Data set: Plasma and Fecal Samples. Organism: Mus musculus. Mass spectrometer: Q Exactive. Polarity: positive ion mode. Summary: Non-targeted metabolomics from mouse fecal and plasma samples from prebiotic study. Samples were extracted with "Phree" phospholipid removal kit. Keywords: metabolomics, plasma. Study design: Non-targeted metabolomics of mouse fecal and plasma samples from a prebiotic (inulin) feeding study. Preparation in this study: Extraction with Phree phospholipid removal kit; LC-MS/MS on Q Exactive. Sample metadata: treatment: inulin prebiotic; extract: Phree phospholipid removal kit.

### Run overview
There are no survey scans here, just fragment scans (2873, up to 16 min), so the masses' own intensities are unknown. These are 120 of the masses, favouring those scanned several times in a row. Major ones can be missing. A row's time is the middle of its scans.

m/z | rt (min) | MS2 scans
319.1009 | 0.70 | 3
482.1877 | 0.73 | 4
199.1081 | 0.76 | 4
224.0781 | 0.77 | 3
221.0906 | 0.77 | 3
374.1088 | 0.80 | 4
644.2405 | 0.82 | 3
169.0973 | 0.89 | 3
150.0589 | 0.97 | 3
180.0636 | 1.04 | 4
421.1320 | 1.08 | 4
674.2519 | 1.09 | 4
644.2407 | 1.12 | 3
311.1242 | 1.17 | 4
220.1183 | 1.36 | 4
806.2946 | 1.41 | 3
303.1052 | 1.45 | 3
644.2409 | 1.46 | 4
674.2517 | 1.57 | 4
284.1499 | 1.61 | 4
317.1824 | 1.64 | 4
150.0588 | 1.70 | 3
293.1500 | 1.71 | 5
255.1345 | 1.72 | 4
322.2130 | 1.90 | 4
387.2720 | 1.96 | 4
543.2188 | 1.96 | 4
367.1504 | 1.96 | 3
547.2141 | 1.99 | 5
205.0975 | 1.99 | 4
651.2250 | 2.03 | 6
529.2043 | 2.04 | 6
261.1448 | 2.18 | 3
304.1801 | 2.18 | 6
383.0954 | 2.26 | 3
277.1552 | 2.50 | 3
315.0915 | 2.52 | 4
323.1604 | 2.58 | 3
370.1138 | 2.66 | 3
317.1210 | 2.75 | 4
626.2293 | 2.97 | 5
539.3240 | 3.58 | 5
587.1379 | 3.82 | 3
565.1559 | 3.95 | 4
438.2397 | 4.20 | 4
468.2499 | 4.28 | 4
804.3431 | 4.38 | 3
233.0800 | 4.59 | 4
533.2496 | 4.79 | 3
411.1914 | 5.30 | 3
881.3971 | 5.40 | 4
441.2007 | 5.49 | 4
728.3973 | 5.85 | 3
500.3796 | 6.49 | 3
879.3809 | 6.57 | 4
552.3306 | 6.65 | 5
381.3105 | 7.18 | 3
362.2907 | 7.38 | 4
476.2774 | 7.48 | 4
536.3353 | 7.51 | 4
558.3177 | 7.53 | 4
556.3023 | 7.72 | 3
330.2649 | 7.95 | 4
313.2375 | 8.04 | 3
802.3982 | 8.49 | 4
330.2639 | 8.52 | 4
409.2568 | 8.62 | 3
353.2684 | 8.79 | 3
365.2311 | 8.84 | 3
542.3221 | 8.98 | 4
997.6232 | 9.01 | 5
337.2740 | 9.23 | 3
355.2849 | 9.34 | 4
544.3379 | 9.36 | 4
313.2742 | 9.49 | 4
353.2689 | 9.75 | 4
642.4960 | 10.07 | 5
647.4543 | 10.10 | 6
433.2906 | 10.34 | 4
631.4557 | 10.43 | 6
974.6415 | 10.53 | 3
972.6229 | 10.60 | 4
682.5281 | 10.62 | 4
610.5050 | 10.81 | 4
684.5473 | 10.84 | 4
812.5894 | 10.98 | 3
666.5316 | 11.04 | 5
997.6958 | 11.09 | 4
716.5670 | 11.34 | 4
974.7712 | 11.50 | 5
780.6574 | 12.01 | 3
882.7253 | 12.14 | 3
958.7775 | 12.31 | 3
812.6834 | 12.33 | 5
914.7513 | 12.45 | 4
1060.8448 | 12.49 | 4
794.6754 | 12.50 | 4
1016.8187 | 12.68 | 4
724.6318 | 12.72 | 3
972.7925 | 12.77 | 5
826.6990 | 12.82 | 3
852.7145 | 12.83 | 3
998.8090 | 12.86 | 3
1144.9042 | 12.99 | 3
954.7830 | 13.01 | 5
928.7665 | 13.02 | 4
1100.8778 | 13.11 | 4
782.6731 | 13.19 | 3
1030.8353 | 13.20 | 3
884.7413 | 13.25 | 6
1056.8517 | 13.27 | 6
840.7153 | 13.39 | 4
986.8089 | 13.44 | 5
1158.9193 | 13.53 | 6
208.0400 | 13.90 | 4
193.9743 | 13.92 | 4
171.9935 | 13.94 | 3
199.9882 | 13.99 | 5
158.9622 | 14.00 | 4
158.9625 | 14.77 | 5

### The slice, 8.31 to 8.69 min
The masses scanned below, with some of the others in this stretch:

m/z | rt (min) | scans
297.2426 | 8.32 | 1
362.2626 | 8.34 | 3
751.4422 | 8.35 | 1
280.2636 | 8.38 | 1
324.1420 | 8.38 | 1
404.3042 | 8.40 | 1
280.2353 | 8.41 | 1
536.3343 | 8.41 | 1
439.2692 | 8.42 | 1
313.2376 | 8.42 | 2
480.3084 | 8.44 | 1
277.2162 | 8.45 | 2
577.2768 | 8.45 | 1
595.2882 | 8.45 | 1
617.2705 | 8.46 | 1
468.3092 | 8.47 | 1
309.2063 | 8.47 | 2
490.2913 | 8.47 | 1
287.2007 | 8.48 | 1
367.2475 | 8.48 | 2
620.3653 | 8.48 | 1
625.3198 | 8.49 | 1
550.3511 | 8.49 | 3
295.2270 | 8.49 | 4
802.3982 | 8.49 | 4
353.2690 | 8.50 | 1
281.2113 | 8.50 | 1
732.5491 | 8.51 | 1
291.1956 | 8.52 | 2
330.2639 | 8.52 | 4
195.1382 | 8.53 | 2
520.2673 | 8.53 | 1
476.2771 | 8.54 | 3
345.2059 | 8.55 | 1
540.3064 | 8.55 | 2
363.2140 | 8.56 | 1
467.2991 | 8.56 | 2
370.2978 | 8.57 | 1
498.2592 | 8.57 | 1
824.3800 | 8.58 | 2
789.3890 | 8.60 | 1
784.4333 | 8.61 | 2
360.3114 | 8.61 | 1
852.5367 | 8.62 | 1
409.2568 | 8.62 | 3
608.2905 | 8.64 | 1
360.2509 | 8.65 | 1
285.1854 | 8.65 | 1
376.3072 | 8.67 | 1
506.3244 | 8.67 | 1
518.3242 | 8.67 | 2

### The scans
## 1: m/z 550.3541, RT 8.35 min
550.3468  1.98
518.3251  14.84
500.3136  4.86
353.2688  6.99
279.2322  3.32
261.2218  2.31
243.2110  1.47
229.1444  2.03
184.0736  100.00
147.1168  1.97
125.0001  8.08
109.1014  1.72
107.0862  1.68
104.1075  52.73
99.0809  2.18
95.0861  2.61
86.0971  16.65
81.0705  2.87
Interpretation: Tentatively the lipid LPC 19:2;O (C27H52NO8P, [M+H]+).
Peak assignments: 86.0971 C5H12N+; 104.1075 C5H14NO+; 125.0001 C2H6O4P+; 184.0736 C5H15NO4P+; 353.2688 C21H37O4+ (C6H16NO4P lost); 500.3136 C26H47NO6P+; 518.3251 C26H49NO7P+ (CH4O lost); 550.3468 C27H53NO8P+ precursor

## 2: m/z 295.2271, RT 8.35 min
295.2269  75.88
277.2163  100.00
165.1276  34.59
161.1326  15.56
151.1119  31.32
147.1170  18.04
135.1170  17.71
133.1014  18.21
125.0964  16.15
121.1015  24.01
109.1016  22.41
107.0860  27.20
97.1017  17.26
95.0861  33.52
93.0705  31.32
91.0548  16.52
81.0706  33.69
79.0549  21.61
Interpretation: Composition C18H31O3+; not identified further.
Peak assignments: 79.0549 C6H7+; 81.0706 C6H9+; 91.0548 C7H7+; 93.0705 C7H9+; 95.0861 C7H11+; 97.1017 C7H13+ (C11H18O3 lost); 107.0860 C8H11+ (C10H20O3 lost); 109.1016 C8H13+ (C10H18O3 lost); 121.1015 C9H13+ (C9H18O3 lost); 125.0964 C8H13O+ (C10H18O2 lost); 133.1014 C10H13+ (C8H18O3 lost); 135.1170 C10H15+ (C8H16O3 lost); 147.1170 C11H15+ (C7H16O3 lost); 151.1119 C10H15O+ (C8H16O2 lost); 161.1326 C12H17+ (C6H14O3 lost); 165.1276 C11H17O+ (C7H14O2 lost); 277.2163 C18H29O2+ (H2O lost); 295.2269 C18H31O3+ precursor

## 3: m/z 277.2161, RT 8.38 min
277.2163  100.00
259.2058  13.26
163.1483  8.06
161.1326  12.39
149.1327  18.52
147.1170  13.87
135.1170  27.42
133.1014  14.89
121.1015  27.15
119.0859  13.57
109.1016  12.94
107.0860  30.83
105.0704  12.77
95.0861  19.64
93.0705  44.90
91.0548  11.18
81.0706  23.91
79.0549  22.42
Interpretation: Composition C18H29O2+; not identified further.
Peak assignments: 79.0549 C6H7+ (C12H22O2 lost); 81.0706 C6H9+ (C12H20O2 lost); 91.0548 C7H7+ (C11H22O2 lost); 93.0705 C7H9+ (C11H20O2 lost); 95.0861 C7H11+ (C11H18O2 lost); 105.0704 C8H9+ (C10H20O2 lost); 107.0860 C8H11+ (C10H18O2 lost); 109.1016 C8H13+ (C10H16O2 lost); 119.0859 C9H11+ (C9H18O2 lost); 121.1015 C9H13+ (C9H16O2 lost); 133.1014 C10H13+ (C8H16O2 lost); 135.1170 C10H15+ (C8H14O2 lost); 147.1170 C11H15+ (C7H14O2 lost); 149.1327 C11H17+ (C7H12O2 lost); 161.1326 C12H17+ (C6H12O2 lost); 163.1483 C12H19+ (C6H10O2 lost); 259.2058 C18H27O+ (H2O lost); 277.2163 C18H29O2+ precursor

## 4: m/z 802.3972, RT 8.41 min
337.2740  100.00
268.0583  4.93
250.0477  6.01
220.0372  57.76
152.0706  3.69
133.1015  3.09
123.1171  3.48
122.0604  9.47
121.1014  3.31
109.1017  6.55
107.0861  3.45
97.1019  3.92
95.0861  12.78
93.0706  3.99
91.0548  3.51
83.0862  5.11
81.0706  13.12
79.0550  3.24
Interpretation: Fragments with one fitting formula: 122.0604 C7H8NO+, 109.1017 C8H13+, 95.0861 C7H11+, 83.0862 C6H11+, 81.0706 C6H9+.

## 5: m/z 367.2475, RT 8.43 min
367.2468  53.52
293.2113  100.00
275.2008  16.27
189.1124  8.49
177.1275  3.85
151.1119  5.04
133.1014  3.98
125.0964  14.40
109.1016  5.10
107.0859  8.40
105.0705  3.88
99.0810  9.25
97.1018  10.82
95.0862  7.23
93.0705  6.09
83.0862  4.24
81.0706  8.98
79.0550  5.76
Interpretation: Composition C21H35O5+; not identified further.
Peak assignments: 79.0550 C6H7+; 81.0706 C6H9+; 83.0862 C6H11+; 93.0705 C7H9+; 95.0862 C7H11+; 97.1018 C7H13+; 99.0810 C6H11O+; 107.0859 C8H11+; 109.1016 C8H13+; 125.0964 C8H13O+; 151.1119 C10H15O+; 189.1124 C9H17O4+ (C12H18O lost); 275.2008 C18H27O2+ (C3H8O3 lost); 293.2113 C18H29O3+ (C3H6O2 lost); 367.2468 C21H35O5+ precursor

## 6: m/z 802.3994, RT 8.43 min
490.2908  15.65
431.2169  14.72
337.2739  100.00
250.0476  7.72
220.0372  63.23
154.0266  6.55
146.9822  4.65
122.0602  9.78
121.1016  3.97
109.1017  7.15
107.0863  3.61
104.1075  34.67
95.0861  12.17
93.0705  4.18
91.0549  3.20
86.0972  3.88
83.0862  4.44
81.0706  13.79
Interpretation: Fragments with one fitting formula: 109.1017 C8H13+, 104.1075 C5H14NO+, 95.0861 C7H11+, 81.0706 C6H9+. Commonly read as 104.1075 (choline), though other structures fit.

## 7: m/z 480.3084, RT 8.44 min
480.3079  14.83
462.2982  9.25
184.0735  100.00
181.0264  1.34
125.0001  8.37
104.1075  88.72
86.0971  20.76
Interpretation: [M+H]+ of LPC 15:1, C23H46NO7P (rule-based lipid annotation). Double-bond position and branching are not determined.
Peak assignments: 86.0971 C5H12N+; 104.1075 C5H14NO+; 125.0001 C2H6O4P+; 184.0735 C5H15NO4P+; 462.2982 C23H45NO6P+ (H2O lost); 480.3079 C23H47NO7P+ precursor

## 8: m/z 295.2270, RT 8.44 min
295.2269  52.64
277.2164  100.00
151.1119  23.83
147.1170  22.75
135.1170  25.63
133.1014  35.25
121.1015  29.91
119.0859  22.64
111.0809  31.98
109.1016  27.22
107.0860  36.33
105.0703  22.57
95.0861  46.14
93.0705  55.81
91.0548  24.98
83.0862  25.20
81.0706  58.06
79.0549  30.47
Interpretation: Composition C18H31O3+; not identified further.
Peak assignments: 79.0549 C6H7+; 81.0706 C6H9+; 83.0862 C6H11+; 91.0548 C7H7+; 93.0705 C7H9+; 95.0861 C7H11+; 105.0703 C8H9+ (C10H22O3 lost); 107.0860 C8H11+ (C10H20O3 lost); 109.1016 C8H13+ (C10H18O3 lost); 111.0809 C7H11O+ (C11H20O2 lost); 119.0859 C9H11+ (C9H20O3 lost); 121.1015 C9H13+ (C9H18O3 lost); 133.1014 C10H13+ (C8H18O3 lost); 135.1170 C10H15+ (C8H16O3 lost); 147.1170 C11H15+ (C7H16O3 lost); 151.1119 C10H15O+ (C8H16O2 lost); 277.2164 C18H29O2+ (H2O lost); 295.2269 C18H31O3+ precursor

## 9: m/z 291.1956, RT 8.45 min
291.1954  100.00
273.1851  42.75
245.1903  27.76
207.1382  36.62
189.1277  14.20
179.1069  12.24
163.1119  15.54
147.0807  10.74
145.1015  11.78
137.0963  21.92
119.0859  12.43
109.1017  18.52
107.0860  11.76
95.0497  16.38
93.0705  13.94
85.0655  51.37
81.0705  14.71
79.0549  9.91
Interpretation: Composition C18H27O3+; not identified further.
Peak assignments: 79.0549 C6H7+; 81.0705 C6H9+; 85.0655 C5H9O+; 93.0705 C7H9+ (C11H18O3 lost); 95.0497 C6H7O+ (C12H20O2 lost); 107.0860 C8H11+ (C10H16O3 lost); 109.1017 C8H13+ (C10H14O3 lost); 119.0859 C9H11+ (C9H16O3 lost); 137.0963 C9H13O+ (C9H14O2 lost); 145.1015 C11H13+ (C7H14O3 lost); 147.0807 C10H11O+ (C8H16O2 lost); 163.1119 C11H15O+ (C7H12O2 lost); 179.1069 C11H15O2+ (C7H12O lost); 189.1277 C13H17O+ (C5H10O2 lost); 207.1382 C13H19O2+ (C5H8O lost); 245.1903 C17H25O+ (CH2O2 lost); 273.1851 C18H25O2+ (H2O lost); 291.1954 C18H27O3+ precursor

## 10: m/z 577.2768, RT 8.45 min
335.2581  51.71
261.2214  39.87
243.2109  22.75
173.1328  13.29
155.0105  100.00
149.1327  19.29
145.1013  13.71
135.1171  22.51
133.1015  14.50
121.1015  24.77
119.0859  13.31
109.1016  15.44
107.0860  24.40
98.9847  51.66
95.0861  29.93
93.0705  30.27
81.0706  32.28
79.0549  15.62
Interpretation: Tentative composition C27H46O11P+.
Peak assignments: 79.0549 C6H7+; 81.0706 C6H9+; 93.0705 C7H9+; 95.0861 C7H11+; 98.9847 H4O4P+; 107.0860 C8H11+; 109.1016 C8H13+; 119.0859 C9H11+; 121.1015 C9H13+; 133.1015 C10H13+; 135.1171 C10H15+; 145.1013 C11H13+; 149.1327 C11H17+; 155.0105 C3H8O5P+; 173.1328 C13H17+; 243.2109 C18H27+; 261.2214 C18H29O+; 335.2581 C21H35O3+

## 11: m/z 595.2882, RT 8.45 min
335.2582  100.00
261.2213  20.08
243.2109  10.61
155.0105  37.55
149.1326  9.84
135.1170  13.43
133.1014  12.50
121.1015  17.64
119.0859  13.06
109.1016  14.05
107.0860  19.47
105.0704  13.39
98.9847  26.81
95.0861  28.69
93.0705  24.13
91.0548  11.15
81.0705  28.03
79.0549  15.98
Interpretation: Likely the lipid LPI 18:3 (C27H47O12P, [M+H]+).
Peak assignments: 79.0549 C6H7+; 81.0705 C6H9+; 91.0548 C7H7+; 93.0705 C7H9+; 95.0861 C7H11+; 98.9847 H4O4P+; 105.0704 C8H9+; 107.0860 C8H11+; 109.1016 C8H13+; 119.0859 C9H11+; 121.1015 C9H13+; 133.1014 C10H13+; 135.1170 C10H15+; 149.1326 C11H17+; 155.0105 C3H8O5P+; 243.2109 C18H27+; 261.2213 C18H29O+; 335.2582 C21H35O3+

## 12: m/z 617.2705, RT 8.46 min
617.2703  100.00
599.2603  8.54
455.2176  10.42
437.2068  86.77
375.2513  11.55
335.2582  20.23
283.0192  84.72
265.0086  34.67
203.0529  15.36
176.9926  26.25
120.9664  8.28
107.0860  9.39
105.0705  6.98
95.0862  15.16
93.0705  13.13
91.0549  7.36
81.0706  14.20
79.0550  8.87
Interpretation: Appears at about the same time as scan 11, and the two masses fit one molecule, C27H47O12P, as [M+H]+ there and [M+Na]+ here. Likely the lipid LPI 18:3 (C27H47O12P, [M+Na]+).
Peak assignments: 79.0550 C6H7+; 81.0706 C6H9+; 91.0549 C7H7+; 93.0705 C7H9+; 95.0862 C7H11+; 105.0705 C8H9+; 107.0860 C8H11+; 176.9926 C3H7NaO5P+; 203.0529 C6H12NaO6+; 265.0086 C6H11NaO8P+; 283.0192 C6H13NaO9P+; 375.2513 C21H36NaO4+; 437.2068 C21H35NaO6P+ (C6H12O6 lost); 455.2176 C21H37NaO7P+ (C6H10O5 lost); 599.2603 C27H45NaO11P+ (H2O lost); 617.2703 C27H47NaO12P+ precursor

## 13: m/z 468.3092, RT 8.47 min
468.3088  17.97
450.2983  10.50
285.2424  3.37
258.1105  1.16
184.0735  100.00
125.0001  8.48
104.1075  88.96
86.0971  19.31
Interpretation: Fragments are those of a lysophosphatidylcholine. Mass fits LPC 14:0, C22H46NO7P, as [M+H]+. Branching and the place of the chain on the backbone are not determined.
Peak assignments: 86.0971 C5H12N+; 104.1075 C5H14NO+; 125.0001 C2H6O4P+; 184.0735 C5H15NO4P+; 450.2983 C22H45NO6P+ (H2O lost); 468.3088 C22H47NO7P+ precursor

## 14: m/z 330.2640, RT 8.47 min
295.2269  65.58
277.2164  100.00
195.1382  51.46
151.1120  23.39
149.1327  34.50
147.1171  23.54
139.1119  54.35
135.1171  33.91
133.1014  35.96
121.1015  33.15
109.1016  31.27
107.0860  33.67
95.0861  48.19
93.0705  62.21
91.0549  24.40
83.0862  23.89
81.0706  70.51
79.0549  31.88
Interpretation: C18H36NO4+; most likely C18H32O4 as [M+NH4]+. No structure assigned.
Peak assignments: 79.0549 C6H7+; 81.0706 C6H9+; 83.0862 C6H11+; 91.0549 C7H7+; 93.0705 C7H9+; 95.0861 C7H11+; 107.0860 C8H11+; 109.1016 C8H13+; 121.1015 C9H13+; 133.1014 C10H13+; 135.1171 C10H15+; 139.1119 C9H15O+ (C9H21NO3 lost); 147.1171 C11H15+; 149.1327 C11H17+; 151.1120 C10H15O+; 277.2164 C18H29O2+ (2 H2O + NH3 lost); 295.2269 C18H31O3+ (H2O + NH3 lost)

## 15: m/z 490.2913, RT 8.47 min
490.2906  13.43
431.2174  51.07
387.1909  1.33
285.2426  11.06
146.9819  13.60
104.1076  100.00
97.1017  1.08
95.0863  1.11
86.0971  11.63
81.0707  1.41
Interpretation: Comes out with scan 13, and the two masses fit one molecule, C22H46NO7P, as [M+H]+ there and [M+Na]+ here. Lipid LPC 14:0 (C22H46NO7P, [M+Na]+), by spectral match. Branching and the place of the chain on the backbone are not determined. Compound class: lysophosphatidylcholine.
Peak assignments: 86.0971 C5H12N+; 104.1076 C5H14NO+; 146.9819 C2H5NaO4P+; 285.2426 C17H33O3+; 387.1909 C17H33NaO6P+ (C5H13NO lost); 431.2174 C19H37NaO7P+ (C3H9N lost); 490.2906 C22H46NNaO7P+ precursor

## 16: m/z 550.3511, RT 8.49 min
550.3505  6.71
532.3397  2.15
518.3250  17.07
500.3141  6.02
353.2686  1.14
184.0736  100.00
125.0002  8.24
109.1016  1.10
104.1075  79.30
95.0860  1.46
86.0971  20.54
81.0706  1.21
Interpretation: Tentatively the lipid LPC 19:2;O (C27H52NO8P, [M+H]+).
Peak assignments: 86.0971 C5H12N+; 104.1075 C5H14NO+; 125.0002 C2H6O4P+; 184.0736 C5H15NO4P+; 500.3141 C26H47NO6P+; 518.3250 C26H49NO7P+ (CH4O lost); 550.3505 C27H53NO8P+ precursor

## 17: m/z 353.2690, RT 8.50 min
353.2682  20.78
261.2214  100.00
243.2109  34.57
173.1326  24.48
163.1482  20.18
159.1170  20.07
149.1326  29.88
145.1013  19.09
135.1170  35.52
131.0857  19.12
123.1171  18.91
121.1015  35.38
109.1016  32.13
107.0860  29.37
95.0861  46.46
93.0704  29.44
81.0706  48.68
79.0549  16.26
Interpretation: Composition C21H37O4+; not identified further. Class: Fatty Acyls.
Peak assignments: 79.0549 C6H7+; 81.0706 C6H9+; 93.0704 C7H9+; 95.0861 C7H11+; 107.0860 C8H11+; 109.1016 C8H13+; 121.1015 C9H13+; 123.1171 C9H15+; 131.0857 C10H11+; 135.1170 C10H15+; 145.1013 C11H13+; 149.1326 C11H17+; 159.1170 C12H15+; 163.1482 C12H19+ (C9H18O4 lost); 173.1326 C13H17+; 243.2109 C18H27+; 261.2214 C18H29O+ (C3H8O3 lost); 353.2682 C21H37O4+ precursor

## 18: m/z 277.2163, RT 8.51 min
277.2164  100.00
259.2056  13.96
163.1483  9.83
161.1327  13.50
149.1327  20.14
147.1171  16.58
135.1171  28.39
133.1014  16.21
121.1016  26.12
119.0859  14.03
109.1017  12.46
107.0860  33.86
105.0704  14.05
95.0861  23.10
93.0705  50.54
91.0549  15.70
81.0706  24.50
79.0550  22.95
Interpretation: Composition C18H29O2+; not identified further.
Peak assignments: 79.0550 C6H7+ (C12H22O2 lost); 81.0706 C6H9+ (C12H20O2 lost); 91.0549 C7H7+ (C11H22O2 lost); 93.0705 C7H9+ (C11H20O2 lost); 95.0861 C7H11+ (C11H18O2 lost); 105.0704 C8H9+ (C10H20O2 lost); 107.0860 C8H11+ (C10H18O2 lost); 109.1017 C8H13+ (C10H16O2 lost); 119.0859 C9H11+ (C9H18O2 lost); 121.1016 C9H13+ (C9H16O2 lost); 133.1014 C10H13+ (C8H16O2 lost); 135.1171 C10H15+ (C8H14O2 lost); 147.1171 C11H15+ (C7H14O2 lost); 149.1327 C11H17+ (C7H12O2 lost); 161.1327 C12H17+ (C6H12O2 lost); 163.1483 C12H19+ (C6H10O2 lost); 259.2056 C18H27O+ (H2O lost); 277.2164 C18H29O2+ precursor

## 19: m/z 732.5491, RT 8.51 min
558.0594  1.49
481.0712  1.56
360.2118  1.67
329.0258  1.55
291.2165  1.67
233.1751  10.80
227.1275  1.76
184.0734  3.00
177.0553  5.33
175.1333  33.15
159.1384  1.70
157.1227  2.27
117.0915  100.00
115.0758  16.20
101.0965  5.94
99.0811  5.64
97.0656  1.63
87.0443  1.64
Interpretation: [M+NH4]+ of C36H74O13, probably PPG (12), CC(O)COC(C)COC(C)COC(C)COC(C)COC(C)COC(C)COC(C)COC(C)COC(C)COC(C)COC(C)CO. Class: Organooxygen compounds.
Structure candidates for C36H74O13 [M+NH4]+, most likely first: PPG (12), CC(O)COC(C)COC(C)COC(C)COC(C)COC(C)COC(C)COC(C)COC(C)COC(C)COC(C)COC(C)CO, p=0.89; not listed, p=0.11
Peak assignments: 99.0811 C6H11O+; 101.0965 C6H13O+; 115.0758 C6H11O2+; 117.0915 C6H13O2+; 175.1333 C9H19O3+; 177.0553 C10H9O3+; 233.1751 C12H25O4+

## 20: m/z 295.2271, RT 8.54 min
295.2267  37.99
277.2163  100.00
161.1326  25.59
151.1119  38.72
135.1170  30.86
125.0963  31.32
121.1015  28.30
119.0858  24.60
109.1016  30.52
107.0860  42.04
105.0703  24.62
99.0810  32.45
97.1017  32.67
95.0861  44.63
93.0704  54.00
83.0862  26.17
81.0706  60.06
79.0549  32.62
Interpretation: Composition C18H31O3+; not identified further.
Peak assignments: 79.0549 C6H7+; 81.0706 C6H9+; 83.0862 C6H11+; 93.0704 C7H9+; 95.0861 C7H11+; 97.1017 C7H13+ (C11H18O3 lost); 99.0810 C6H11O+ (C12H20O2 lost); 105.0703 C8H9+ (C10H22O3 lost); 107.0860 C8H11+ (C10H20O3 lost); 109.1016 C8H13+ (C10H18O3 lost); 119.0858 C9H11+ (C9H20O3 lost); 121.1015 C9H13+ (C9H18O3 lost); 125.0963 C8H13O+ (C10H18O2 lost); 135.1170 C10H15+ (C8H16O3 lost); 151.1119 C10H15O+ (C8H16O2 lost); 161.1326 C12H17+ (C6H14O3 lost); 277.2163 C18H29O2+ (H2O lost); 295.2267 C18H31O3+ precursor

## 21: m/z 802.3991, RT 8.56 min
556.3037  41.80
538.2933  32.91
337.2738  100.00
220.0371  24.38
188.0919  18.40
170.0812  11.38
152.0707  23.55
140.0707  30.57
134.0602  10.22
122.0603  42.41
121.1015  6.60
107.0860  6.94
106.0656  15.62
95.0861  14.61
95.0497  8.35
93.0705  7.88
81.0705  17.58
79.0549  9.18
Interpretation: Fragments with one fitting formula: 122.0603 C7H8NO+, 121.1015 C9H13+, 107.0860 C8H11+, 106.0656 C7H8N+, 95.0861 C7H11+, 95.0497 C6H7O+, 93.0705 C7H9+, 81.0705 C6H9+, 79.0549 C6H7+.

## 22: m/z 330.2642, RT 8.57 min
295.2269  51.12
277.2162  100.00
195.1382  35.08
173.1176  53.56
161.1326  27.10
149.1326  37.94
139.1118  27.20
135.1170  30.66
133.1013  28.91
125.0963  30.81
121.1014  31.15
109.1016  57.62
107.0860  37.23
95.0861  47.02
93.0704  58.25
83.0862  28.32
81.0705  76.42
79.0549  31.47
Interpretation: C18H36NO4+; most likely C18H32O4 as [M+NH4]+. No structure assigned.
Peak assignments: 79.0549 C6H7+; 81.0705 C6H9+; 83.0862 C6H11+; 93.0704 C7H9+; 95.0861 C7H11+; 107.0860 C8H11+; 109.1016 C8H13+; 121.1014 C9H13+; 125.0963 C8H13O+; 133.1013 C10H13+; 135.1170 C10H15+; 139.1118 C9H15O+ (C9H21NO3 lost); 149.1326 C11H17+; 161.1326 C12H17+; 173.1176 C9H17O3+ (C9H19NO lost); 277.2162 C18H29O2+ (2 H2O + NH3 lost); 295.2269 C18H31O3+ (H2O + NH3 lost)

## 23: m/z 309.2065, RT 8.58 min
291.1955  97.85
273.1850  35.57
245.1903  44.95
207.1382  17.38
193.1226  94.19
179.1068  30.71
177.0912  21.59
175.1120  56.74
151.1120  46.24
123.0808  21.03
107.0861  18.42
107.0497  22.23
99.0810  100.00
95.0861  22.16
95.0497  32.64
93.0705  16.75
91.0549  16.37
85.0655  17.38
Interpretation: Tentatively the lipid FA 18:4;O2 (C18H28O4, [M+H]+).
Peak assignments: 85.0655 C5H9O+; 91.0549 C7H7+; 93.0705 C7H9+; 95.0497 C6H7O+; 95.0861 C7H11+; 99.0810 C6H11O+; 107.0497 C7H7O+; 107.0861 C8H11+; 123.0808 C8H11O+ (C10H18O3 lost); 151.1120 C10H15O+ (C8H14O3 lost); 175.1120 C12H15O+ (C6H14O3 lost); 177.0912 C11H13O2+ (C7H16O2 lost); 179.1068 C11H15O2+ (C7H14O2 lost); 193.1226 C12H17O2+ (C6H12O2 lost); 207.1382 C13H19O2+ (C5H10O2 lost); 245.1903 C17H25O+ (CH2O2 + H2O lost); 273.1850 C18H25O2+ (2 H2O lost); 291.1955 C18H27O3+ (H2O lost)

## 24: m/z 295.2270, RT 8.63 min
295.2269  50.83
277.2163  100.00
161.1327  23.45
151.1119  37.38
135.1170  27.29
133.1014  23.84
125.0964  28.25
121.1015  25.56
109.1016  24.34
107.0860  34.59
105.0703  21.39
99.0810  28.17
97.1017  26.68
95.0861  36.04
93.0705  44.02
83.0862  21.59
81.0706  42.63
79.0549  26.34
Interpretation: Composition C18H31O3+; not identified further.
Peak assignments: 79.0549 C6H7+; 81.0706 C6H9+; 83.0862 C6H11+; 93.0705 C7H9+; 95.0861 C7H11+; 97.1017 C7H13+ (C11H18O3 lost); 99.0810 C6H11O+ (C12H20O2 lost); 105.0703 C8H9+ (C10H22O3 lost); 107.0860 C8H11+ (C10H20O3 lost); 109.1016 C8H13+ (C10H18O3 lost); 121.1015 C9H13+ (C9H18O3 lost); 125.0964 C8H13O+ (C10H18O2 lost); 133.1014 C10H13+ (C8H18O3 lost); 135.1170 C10H15+ (C8H16O3 lost); 151.1119 C10H15O+ (C8H16O2 lost); 161.1327 C12H17+ (C6H14O3 lost); 277.2163 C18H29O2+ (H2O lost); 295.2269 C18H31O3+ precursor

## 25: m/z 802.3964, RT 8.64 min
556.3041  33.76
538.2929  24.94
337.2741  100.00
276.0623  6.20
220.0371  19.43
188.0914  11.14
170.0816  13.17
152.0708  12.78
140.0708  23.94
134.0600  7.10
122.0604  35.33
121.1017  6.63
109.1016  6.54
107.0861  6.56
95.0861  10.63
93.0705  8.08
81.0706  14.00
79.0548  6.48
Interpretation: Fragments with one fitting formula: 122.0604 C7H8NO+, 121.1017 C9H13+, 109.1016 C8H13+, 107.0861 C8H11+, 95.0861 C7H11+, 93.0705 C7H9+, 81.0706 C6H9+, 79.0548 C6H7+.

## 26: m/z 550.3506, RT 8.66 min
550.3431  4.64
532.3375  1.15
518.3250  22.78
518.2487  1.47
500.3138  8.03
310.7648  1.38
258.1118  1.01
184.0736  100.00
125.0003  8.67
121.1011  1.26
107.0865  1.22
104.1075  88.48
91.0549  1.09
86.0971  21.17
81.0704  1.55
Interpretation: Tentatively the lipid LPC 19:2;O (C27H52NO8P, [M+H]+).
Peak assignments: 86.0971 C5H12N+; 104.1075 C5H14NO+; 125.0003 C2H6O4P+; 184.0736 C5H15NO4P+; 500.3138 C26H47NO6P+; 518.3250 C26H49NO7P+ (CH4O lost)

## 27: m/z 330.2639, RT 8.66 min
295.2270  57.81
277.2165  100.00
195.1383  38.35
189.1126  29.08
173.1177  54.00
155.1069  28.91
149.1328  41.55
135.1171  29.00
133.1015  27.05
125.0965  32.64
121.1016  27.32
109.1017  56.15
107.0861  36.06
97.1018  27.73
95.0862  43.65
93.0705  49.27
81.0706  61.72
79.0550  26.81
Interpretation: C18H36NO4+; most likely C18H32O4 as [M+NH4]+. No structure assigned.
Peak assignments: 79.0550 C6H7+; 81.0706 C6H9+; 93.0705 C7H9+; 95.0862 C7H11+; 97.1018 C7H13+; 107.0861 C8H11+; 109.1017 C8H13+; 121.1016 C9H13+; 125.0965 C8H13O+; 133.1015 C10H13+; 135.1171 C10H15+; 149.1328 C11H17+; 155.1069 C9H15O2+ (C9H21NO2 lost); 173.1177 C9H17O3+ (C9H19NO lost); 189.1126 C9H17O4+ (C9H19N lost); 277.2165 C18H29O2+ (2 H2O + NH3 lost); 295.2270 C18H31O3+ (H2O + NH3 lost)

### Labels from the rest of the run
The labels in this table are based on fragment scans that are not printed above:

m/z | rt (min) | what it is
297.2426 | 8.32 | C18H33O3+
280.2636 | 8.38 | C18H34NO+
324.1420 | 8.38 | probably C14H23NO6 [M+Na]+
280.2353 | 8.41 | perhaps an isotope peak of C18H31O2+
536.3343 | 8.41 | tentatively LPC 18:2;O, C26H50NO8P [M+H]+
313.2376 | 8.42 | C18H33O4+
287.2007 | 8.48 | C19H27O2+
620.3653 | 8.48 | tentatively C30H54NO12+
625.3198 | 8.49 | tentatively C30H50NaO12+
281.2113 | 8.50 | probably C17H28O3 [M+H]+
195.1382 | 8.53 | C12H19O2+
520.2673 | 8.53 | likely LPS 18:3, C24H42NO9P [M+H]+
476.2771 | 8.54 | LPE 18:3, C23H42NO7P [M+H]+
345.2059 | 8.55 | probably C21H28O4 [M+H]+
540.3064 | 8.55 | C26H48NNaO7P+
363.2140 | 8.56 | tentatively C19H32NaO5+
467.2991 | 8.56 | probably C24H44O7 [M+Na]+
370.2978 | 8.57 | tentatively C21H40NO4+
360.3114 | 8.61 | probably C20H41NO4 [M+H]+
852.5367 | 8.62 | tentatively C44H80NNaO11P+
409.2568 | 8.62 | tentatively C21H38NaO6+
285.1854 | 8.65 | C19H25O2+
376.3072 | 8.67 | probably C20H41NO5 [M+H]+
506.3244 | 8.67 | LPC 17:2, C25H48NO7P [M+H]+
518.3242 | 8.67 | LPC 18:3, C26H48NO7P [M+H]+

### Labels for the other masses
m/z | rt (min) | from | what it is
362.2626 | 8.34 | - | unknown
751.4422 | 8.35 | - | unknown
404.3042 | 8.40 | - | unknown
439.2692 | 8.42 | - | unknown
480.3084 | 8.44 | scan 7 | LPC 15:1, C23H46NO7P [M+H]+
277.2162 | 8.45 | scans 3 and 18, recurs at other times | C18H29O2+ (perhaps background, or a peak's tail)
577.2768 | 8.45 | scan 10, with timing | probably [M+H-H2O]+ of the molecule that gives 595.2882 (likely LPI 18:3)
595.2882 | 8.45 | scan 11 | likely LPI 18:3, C27H47O12P [M+H]+
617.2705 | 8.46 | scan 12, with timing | probably [M+Na]+ of the molecule that gives 595.2882 (likely LPI 18:3)
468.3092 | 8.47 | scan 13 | LPC 14:0, C22H46NO7P [M+H]+
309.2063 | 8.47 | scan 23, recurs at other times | tentatively FA 18:4;O2, C18H28O4 [M+H]+ (perhaps background, or a peak's tail)
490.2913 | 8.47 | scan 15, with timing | probably [M+Na]+ of the molecule that gives 468.3092 (LPC 14:0)
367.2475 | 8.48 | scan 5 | C21H35O5+
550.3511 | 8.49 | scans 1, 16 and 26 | tentatively LPC 19:2;O, C27H52NO8P [M+H]+
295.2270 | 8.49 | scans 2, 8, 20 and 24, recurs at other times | C18H31O3+ (perhaps background, or a peak's tail)
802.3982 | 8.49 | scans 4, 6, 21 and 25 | unknown
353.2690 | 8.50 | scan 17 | C21H37O4+
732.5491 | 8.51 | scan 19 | likely PPG (12), C36H74O13 [M+NH4]+, usually a lab contaminant
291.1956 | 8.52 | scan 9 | C18H27O3+
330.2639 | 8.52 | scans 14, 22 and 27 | probably C18H32O4 [M+NH4]+
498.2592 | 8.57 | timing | probably [M+Na]+ of the molecule that gives 476.2771 (LPE 18:3)
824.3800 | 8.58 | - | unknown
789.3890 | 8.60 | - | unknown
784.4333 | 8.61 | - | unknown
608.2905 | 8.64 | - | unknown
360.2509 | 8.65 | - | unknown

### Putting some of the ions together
- At 8.45 min, 3 masses probably come from one molecule, likely LPI 18:3 (C27H47O12P): 595.2882 [M+H]+, 617.2705 [M+Na]+ and 577.2768 [M+H-H2O]+.
- At 8.47 min, 2 masses probably come from one molecule, LPC 14:0 (C22H46NO7P): 468.3092 [M+H]+ and 490.2913 [M+Na]+.
- At 8.54 min, 2 masses probably come from one molecule, LPE 18:3 (C23H42NO7P): 476.2771 [M+H]+ and 498.2592 [M+Na]+.